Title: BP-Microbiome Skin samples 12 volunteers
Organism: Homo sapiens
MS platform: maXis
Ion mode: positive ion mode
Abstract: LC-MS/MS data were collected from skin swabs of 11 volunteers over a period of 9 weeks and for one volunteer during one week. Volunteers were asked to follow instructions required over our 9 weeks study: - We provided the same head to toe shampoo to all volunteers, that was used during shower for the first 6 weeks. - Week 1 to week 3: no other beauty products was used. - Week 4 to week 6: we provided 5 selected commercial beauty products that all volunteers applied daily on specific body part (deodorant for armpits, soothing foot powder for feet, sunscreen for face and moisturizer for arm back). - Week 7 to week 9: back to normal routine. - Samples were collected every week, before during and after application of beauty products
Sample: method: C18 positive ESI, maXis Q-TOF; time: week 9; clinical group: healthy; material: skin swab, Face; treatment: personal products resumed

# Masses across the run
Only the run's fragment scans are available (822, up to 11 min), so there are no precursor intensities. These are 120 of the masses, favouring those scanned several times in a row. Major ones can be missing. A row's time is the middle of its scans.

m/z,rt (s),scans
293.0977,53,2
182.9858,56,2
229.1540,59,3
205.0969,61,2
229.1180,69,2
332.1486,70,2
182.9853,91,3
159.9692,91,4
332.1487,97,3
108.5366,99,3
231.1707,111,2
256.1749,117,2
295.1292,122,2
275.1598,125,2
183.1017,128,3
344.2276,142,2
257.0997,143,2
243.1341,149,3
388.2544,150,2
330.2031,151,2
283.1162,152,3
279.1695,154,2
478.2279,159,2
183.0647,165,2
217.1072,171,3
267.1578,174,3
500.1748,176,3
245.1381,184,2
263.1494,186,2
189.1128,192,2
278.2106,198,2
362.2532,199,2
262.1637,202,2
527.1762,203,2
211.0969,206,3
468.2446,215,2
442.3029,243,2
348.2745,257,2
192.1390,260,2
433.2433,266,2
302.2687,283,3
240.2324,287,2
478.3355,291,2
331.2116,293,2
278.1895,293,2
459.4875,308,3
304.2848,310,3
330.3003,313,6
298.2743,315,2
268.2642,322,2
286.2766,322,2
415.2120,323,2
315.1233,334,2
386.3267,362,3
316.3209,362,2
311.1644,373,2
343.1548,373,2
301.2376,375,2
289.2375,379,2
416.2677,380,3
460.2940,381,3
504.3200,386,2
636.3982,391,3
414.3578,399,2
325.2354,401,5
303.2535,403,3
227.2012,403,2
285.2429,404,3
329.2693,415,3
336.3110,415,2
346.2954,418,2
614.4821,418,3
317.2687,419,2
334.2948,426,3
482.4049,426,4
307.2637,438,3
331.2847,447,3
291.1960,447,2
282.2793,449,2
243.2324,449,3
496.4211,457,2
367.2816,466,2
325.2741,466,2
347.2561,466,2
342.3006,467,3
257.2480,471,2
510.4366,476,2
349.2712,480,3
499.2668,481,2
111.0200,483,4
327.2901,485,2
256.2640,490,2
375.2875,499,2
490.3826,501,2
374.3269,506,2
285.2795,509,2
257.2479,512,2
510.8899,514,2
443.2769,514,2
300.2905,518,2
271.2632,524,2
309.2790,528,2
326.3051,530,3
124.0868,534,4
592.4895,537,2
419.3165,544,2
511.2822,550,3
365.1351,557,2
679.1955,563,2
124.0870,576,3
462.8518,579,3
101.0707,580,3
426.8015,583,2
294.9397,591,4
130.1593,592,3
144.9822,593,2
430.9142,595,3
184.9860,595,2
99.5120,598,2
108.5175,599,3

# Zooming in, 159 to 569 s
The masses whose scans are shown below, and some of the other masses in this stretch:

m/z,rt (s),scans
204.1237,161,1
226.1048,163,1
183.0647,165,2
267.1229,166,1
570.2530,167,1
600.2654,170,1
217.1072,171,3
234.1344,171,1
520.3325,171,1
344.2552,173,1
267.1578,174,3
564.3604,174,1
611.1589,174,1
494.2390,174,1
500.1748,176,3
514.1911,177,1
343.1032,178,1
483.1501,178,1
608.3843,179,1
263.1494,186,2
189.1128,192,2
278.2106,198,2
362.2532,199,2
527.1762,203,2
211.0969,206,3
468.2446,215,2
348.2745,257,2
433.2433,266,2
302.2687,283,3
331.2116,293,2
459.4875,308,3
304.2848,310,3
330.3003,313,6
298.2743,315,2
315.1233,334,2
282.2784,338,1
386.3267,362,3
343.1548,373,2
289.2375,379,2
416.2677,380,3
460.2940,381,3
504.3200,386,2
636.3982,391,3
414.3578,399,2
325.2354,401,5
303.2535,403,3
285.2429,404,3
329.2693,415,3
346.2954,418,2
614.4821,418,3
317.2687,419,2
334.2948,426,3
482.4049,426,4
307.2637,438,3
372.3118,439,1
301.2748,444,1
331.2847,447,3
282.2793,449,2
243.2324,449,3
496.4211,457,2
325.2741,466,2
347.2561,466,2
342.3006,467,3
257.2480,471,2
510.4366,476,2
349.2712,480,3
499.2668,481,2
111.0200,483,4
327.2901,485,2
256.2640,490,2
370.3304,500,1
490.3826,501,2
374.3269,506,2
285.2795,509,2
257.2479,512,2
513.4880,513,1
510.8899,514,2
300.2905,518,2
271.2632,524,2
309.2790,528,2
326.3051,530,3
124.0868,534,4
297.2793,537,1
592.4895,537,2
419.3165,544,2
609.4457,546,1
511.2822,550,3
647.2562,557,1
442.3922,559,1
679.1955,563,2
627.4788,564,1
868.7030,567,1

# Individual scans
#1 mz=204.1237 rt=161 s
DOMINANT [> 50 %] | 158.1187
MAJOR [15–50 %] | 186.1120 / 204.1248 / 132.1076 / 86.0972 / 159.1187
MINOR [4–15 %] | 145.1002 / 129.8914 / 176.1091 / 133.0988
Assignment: The ion is C9H18NO4+. Class: Carboxylic acids and derivatives. This scan alone may not settle the call.
Peak assignments:
86.0972 = C5H12N+
158.1187 = C8H16NO2+
186.1120 = C9H16NO3+
204.1248 = C9H18NO4+ precursor

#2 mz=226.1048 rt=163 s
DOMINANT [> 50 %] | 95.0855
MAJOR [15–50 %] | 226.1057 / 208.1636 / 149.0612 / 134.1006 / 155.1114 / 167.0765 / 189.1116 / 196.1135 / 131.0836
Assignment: The ion is C9H17NNaO4+. This ion alone may not settle the call. Some main peaks are unassigned, so the spectrum may be mixed.

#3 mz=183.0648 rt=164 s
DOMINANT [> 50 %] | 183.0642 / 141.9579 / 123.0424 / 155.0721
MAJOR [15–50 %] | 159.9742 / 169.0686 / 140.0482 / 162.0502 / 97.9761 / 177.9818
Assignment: The ion is C9H11O4+. This scan alone may not settle the call. Some main peaks are unassigned, so the spectrum may be mixed.

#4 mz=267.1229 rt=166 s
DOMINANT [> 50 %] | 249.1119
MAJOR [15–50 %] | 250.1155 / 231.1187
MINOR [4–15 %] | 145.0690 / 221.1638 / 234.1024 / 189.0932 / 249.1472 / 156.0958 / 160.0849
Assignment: Ion formula probably C14H19O5+.
Peak assignments:
249.1119 = C14H17O4+

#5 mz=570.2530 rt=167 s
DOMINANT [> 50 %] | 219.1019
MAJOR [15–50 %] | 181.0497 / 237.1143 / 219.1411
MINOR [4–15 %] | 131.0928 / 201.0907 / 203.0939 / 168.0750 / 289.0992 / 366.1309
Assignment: The ion is C27H40NO12+. This scan alone may not settle the call.
Peak assignments:
181.0497 = C9H9O4+
201.0907 = C13H13O2+
219.1019 = C13H15O3+
289.0992 = C23H13+

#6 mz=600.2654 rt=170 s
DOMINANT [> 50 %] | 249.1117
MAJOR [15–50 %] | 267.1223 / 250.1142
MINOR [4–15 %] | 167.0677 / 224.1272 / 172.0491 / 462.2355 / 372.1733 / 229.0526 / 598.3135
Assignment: Likely formula C28H38O13 ([M+NH4]+, ion C28H42NO13+). Class: Lignan glycosides.
Peak assignments:
224.1272 = C12H18NO3+
249.1117 = C14H17O4+
267.1223 = C14H19O5+
462.2355 = C21H36NO10+
Possible structures for C28H38O13 [M+NH4]+ (probability):
24% Lyoniresinol 9'-glucoside, COc1cc(C2c3c(cc(OC)c(O)c3OC)CC(CO)C2COC2OC(CO)C(O)C(O)C2O)cc(OC)c1O
7% COc1cc(C2c3cc(OC)c(OC4OC(CO)C(O)C(O)C4O)c(OC)c3CC(CO)C2CO)cc(OC)c1O
6% 5,5'-Dimethoxylariciresinol 4-O-glucoside, COc1cc(CC2COC(c3cc(OC)c(OC4OC(CO)C(O)C(O)C4O)c(OC)c3)C2CO)cc(OC)c1O
5% COc1cc(C2c3cc(OC)c(OC)c(O)c3CC(CO)C2CO)cc(OC)c1OC1OC(CO)C(O)C(O)C1O
5% COc1cc(C2c3c(cc(OC)c(OC4OC(CO)C(O)C(O)C4O)c3OC)CC(CO)C2CO)cc(OC)c1O
53% something else

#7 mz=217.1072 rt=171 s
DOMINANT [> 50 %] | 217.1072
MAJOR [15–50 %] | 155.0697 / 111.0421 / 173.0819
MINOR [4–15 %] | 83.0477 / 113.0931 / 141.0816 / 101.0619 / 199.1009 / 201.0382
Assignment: Ion formula probably C10H17O5+.

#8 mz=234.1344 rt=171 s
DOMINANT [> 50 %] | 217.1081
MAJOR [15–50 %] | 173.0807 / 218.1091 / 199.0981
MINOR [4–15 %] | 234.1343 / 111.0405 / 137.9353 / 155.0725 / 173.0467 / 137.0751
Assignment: The ion is C10H20NO5+. This scan alone may not settle the call.
Peak assignments:
173.0807 = C8H13O4+
199.0981 = C10H15O4+
217.1081 = C10H17O5+
234.1343 = C10H20NO5+ precursor

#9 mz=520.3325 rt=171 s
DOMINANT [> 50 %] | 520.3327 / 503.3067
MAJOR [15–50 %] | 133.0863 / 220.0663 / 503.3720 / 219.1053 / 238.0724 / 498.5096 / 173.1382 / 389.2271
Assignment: The ion is C22H50NO12+. This scan alone may not settle the call.

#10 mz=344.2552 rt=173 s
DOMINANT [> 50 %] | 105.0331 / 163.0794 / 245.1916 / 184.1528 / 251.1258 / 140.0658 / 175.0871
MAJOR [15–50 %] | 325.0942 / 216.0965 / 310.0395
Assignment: Ion formula probably C17H34N3O4+. This spectrum alone may not be enough to confirm it. Some main peaks are unassigned, so the spectrum may be mixed.

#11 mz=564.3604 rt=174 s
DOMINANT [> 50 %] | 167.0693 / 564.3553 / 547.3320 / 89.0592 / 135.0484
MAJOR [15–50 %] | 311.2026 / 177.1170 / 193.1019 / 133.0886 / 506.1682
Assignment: Ion formula probably C24H54NO13+. This scan alone may not settle the call.

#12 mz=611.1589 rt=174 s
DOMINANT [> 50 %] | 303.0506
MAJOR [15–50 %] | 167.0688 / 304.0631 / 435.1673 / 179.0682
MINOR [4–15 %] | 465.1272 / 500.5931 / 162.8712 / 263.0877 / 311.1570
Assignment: Ion formula probably C27H31O16+. Class: Flavonoids.
Peak assignments:
167.0688 = C9H11O3+
303.0506 = C15H11O7+
435.1673 = C22H27O9+
465.1272 = C18H25O14+

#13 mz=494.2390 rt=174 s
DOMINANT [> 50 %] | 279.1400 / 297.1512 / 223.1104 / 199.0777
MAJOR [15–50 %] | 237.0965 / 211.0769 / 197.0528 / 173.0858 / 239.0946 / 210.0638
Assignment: Ion formula probably C25H36NO9+. This scan alone may not settle the call.
Peak assignments:
211.0769 = C14H11O2+
223.1104 = C16H15O+
237.0965 = C9H17O7+

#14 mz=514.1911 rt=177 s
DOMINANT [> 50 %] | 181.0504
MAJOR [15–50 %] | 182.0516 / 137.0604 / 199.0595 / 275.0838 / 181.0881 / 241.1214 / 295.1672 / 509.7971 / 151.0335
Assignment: Ion formula probably C23H32NO12+.
Peak assignments:
137.0604 = C8H9O2+
181.0504 = C9H9O4+
199.0595 = C9H11O5+
241.1214 = C16H17O2+
295.1672 = C20H23O2+

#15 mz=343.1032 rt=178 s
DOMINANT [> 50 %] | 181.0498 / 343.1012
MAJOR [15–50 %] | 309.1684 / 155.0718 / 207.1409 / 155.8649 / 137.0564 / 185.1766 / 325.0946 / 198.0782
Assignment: Ion formula probably C15H19O9+. This scan alone may not settle the call. Some main peaks are unassigned, so the spectrum may be mixed.

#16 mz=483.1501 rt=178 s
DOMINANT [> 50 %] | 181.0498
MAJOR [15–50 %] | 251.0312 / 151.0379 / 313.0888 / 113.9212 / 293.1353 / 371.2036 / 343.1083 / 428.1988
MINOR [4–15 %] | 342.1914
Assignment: The ion is C22H27O12+. This scan alone may not settle the call. Some main peaks are unassigned, so the spectrum may be mixed.

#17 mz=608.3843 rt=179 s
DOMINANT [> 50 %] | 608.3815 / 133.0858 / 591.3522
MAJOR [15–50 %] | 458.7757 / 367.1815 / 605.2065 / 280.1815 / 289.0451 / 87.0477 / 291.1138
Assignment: The ion is C26H58NO14+. This scan alone may not settle the call.

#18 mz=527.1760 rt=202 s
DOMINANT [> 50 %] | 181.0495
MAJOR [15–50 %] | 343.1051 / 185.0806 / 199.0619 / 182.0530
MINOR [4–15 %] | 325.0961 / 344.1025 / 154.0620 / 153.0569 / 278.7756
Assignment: Likely formula C24H30O13 ([M+H]+, ion C24H31O13+).
Peak assignments:
181.0495 = C9H9O4+
185.0806 = C9H13O4+
343.1051 = C15H19O9+
Possible structures for C24H30O13 [M+H]+ (probability):
29% COc1cc(C(=O)OCC2OC(Oc3cc(OC)c(OC)c(OC)c3)C(O)C(O)C2O)cc(OC)c1O
71% something else

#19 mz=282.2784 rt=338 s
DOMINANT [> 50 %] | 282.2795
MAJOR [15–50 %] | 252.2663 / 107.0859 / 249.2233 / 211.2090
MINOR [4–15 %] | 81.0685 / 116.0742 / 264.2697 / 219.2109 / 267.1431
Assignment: The ion is C18H36NO+.
Peak assignments:
81.0685 = C6H9+
107.0859 = C8H11+
219.2109 = C16H27+
252.2663 = C17H34N+
264.2697 = C18H34N+
282.2795 = C18H36NO+ precursor

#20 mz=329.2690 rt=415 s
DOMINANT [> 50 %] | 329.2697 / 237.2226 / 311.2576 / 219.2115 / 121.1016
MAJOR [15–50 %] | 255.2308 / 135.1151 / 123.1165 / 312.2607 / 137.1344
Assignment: The ion is C19H37O4+.
Peak assignments:
121.1016 = C9H13+
123.1165 = C9H15+
219.2115 = C16H27+
237.2226 = C16H29O+
255.2308 = C16H31O2+
311.2576 = C19H35O3+
329.2697 = C19H37O4+ precursor

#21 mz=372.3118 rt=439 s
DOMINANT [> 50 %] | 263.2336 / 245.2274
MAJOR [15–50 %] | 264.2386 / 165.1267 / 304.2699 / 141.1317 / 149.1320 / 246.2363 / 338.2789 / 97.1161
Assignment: Ion formula probably C21H42NO4+. Some main peaks are unassigned, so the spectrum may be mixed.

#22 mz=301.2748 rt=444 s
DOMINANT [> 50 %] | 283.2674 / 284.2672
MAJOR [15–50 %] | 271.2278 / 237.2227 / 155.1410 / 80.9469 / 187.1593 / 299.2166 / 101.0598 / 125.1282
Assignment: Ion formula probably C18H37O3+. Some main peaks are unassigned, so the spectrum may be mixed.

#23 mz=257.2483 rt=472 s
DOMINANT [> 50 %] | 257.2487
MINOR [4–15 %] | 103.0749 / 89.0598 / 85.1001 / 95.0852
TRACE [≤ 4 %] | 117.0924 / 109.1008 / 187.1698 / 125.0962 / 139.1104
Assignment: The ion is C16H33O2+. Class: Fatty Acyls.
Peak assignments:
85.1001 = C6H13+
95.0852 = C7H11+
103.0749 = C5H11O2+
109.1008 = C8H13+
117.0924 = C6H13O2+
125.0962 = C8H13O+
139.1104 = C9H15O+
187.1698 = C11H23O2+
257.2487 = C16H33O2+ precursor
Possible structures for C16H32O2 [M+H]+ (probability):
19% Methyl pentadecanoate, CCCCCCCCCCCCCCC(=O)OC
4% Tetradecyl acetate, CCCCCCCCCCCCCCOC(C)=O
3% Palmitic acid, CCCCCCCCCCCCCCCC(=O)O
74% something else

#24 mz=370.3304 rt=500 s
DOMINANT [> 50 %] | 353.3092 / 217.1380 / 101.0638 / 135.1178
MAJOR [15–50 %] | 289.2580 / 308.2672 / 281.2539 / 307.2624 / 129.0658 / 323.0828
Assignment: The ion is C20H45NNaO3+. This ion alone may not settle the call. Some main peaks are unassigned, so the spectrum may be mixed.

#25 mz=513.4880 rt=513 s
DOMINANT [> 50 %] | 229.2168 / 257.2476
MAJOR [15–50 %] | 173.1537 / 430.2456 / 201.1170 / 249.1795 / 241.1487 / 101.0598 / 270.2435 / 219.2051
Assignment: Ion formula probably C32H65O4+. Some main peaks are unassigned, so the spectrum may be mixed.

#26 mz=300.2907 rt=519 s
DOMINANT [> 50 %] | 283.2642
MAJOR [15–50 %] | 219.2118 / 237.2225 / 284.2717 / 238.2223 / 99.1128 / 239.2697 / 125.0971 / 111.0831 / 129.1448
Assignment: Ion formula probably C18H38NO2+. Some main peaks are unassigned, so the spectrum may be mixed.

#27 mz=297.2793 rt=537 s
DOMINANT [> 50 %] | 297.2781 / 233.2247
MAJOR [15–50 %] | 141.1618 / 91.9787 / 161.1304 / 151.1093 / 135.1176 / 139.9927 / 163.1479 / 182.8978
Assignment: Ion formula probably C19H37O2+. Some main peaks are unassigned, so the spectrum may be mixed.

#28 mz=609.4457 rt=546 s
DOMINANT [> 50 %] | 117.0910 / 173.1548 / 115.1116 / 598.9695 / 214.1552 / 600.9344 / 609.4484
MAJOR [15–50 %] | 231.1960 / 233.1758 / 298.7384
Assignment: Fragments with one fitting formula: 173.1548 C10H21O2+. Ranked ion formulas (unconfirmed): C32H66O8P+ 0.08. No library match.

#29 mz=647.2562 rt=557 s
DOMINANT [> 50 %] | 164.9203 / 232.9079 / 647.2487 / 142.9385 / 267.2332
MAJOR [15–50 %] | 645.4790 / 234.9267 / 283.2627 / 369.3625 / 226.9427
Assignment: Formula: undetermined. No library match.

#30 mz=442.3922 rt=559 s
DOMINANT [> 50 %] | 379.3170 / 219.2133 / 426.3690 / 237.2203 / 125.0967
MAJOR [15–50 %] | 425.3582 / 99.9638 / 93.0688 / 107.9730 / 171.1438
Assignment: Ion formula probably C26H52NO4+. This scan alone may not settle the call. Some main peaks are unassigned, so the spectrum may be mixed.

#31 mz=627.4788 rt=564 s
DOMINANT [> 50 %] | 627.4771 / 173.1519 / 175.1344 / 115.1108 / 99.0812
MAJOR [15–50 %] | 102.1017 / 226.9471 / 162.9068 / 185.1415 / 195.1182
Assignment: Fragments with one fitting formula: 102.1017 C4H12N3+. Formula: undetermined. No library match.

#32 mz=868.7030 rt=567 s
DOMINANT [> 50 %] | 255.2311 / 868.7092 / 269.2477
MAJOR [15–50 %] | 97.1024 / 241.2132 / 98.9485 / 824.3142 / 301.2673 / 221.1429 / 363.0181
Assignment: Fragments with one fitting formula: 97.1024 C7H13+. Formula: undetermined. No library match.

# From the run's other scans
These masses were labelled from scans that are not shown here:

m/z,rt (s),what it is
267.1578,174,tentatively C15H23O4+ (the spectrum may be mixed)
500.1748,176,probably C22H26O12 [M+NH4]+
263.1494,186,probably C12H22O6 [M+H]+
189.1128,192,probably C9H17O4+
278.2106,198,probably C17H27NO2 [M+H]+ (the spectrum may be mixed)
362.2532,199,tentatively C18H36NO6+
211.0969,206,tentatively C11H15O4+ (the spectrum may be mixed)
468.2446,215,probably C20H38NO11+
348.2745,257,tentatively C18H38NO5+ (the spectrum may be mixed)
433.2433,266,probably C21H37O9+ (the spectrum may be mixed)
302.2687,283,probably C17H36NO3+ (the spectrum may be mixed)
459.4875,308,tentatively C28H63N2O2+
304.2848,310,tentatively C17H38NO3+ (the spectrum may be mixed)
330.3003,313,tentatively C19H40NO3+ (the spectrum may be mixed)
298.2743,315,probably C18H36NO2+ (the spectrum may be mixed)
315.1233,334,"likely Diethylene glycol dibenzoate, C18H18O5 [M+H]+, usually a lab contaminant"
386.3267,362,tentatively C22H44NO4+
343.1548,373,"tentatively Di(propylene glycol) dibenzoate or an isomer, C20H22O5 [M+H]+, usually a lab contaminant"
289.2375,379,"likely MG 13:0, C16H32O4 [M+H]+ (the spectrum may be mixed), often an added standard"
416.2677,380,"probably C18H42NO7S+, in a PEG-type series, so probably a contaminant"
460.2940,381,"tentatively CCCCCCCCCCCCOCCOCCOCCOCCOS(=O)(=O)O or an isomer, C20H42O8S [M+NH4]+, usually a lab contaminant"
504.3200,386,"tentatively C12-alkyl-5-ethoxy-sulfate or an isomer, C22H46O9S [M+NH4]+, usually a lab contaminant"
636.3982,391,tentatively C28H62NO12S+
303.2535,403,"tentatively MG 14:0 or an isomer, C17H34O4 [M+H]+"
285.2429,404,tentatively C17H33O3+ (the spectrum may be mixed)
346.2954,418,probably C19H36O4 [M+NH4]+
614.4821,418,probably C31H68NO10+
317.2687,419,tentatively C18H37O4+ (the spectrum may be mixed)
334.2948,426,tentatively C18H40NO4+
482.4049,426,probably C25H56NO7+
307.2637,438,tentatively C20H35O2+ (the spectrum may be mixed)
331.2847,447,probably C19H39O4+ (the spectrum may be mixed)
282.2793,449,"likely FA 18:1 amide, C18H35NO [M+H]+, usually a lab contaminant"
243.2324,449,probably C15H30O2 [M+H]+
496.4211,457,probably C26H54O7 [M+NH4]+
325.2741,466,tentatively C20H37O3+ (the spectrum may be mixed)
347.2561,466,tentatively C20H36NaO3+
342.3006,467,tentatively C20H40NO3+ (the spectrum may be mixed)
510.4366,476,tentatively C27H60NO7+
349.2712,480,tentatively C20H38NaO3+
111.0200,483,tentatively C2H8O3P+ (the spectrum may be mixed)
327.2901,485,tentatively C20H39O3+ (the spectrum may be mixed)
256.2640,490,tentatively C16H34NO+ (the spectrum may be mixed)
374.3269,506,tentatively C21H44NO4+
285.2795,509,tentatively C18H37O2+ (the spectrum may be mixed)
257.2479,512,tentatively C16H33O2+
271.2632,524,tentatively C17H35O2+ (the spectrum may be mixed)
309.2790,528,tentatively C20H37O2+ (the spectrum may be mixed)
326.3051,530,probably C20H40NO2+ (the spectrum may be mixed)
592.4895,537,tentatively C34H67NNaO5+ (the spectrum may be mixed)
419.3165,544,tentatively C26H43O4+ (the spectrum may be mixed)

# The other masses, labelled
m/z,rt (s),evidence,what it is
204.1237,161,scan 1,probably C9H18NO4+
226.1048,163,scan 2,probably C9H17NNaO4+ (the spectrum may be mixed)
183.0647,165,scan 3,probably C9H11O4+ (the spectrum may be mixed)
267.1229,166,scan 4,tentatively C14H19O5+
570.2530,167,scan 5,probably C27H40NO12+
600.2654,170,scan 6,probably C28H38O13 [M+NH4]+
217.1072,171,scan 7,tentatively C10H17O5+
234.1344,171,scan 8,probably C10H20NO5+
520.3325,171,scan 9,probably C22H50NO12+
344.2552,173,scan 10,tentatively C17H34N3O4+ (the spectrum may be mixed)
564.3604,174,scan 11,tentatively C24H54NO13+
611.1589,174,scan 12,tentatively C27H31O16+
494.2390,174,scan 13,tentatively C25H36NO9+
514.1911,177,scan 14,tentatively C23H32NO12+
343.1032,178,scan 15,tentatively C15H19O9+ (the spectrum may be mixed)
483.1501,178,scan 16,probably C22H27O12+ (the spectrum may be mixed)
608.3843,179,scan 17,probably C26H58NO14+
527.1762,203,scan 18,probably C24H30O13 [M+H]+
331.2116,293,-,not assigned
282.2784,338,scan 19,C18H36NO+
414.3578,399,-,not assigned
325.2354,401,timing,probably [M+Na]+ of the molecule that gives 303.2535 (tentatively MG 14:0 or an isomer)
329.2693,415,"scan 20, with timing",probably [M+H]+ of the molecule that gives 346.2954 (C19H36O4)
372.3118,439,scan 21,tentatively C21H42NO4+ (the spectrum may be mixed)
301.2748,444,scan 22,tentatively C18H37O3+ (the spectrum may be mixed)
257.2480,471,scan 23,C16H33O2+
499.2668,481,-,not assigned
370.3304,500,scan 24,probably C20H45NNaO3+ (the spectrum may be mixed)
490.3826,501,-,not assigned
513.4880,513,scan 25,tentatively C32H65O4+ (the spectrum may be mixed)
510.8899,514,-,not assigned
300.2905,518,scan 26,tentatively C18H38NO2+ (the spectrum may be mixed)
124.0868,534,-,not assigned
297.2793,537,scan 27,tentatively C19H37O2+ (the spectrum may be mixed)
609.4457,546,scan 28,not assigned
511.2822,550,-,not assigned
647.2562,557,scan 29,not assigned
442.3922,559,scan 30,tentatively C26H52NO4+ (the spectrum may be mixed)
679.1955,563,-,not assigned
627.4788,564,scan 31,not assigned
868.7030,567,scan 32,not assigned

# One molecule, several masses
- At 403 s, 2 masses probably come from one molecule, tentatively MG 14:0 or an isomer (C17H34O4): 303.2535 [M+H]+ and 325.2354 [M+Na]+.
- At 418 s, 2 masses probably come from one molecule, C19H36O4: 346.2954 [M+NH4]+ and 329.2693 [M+H]+.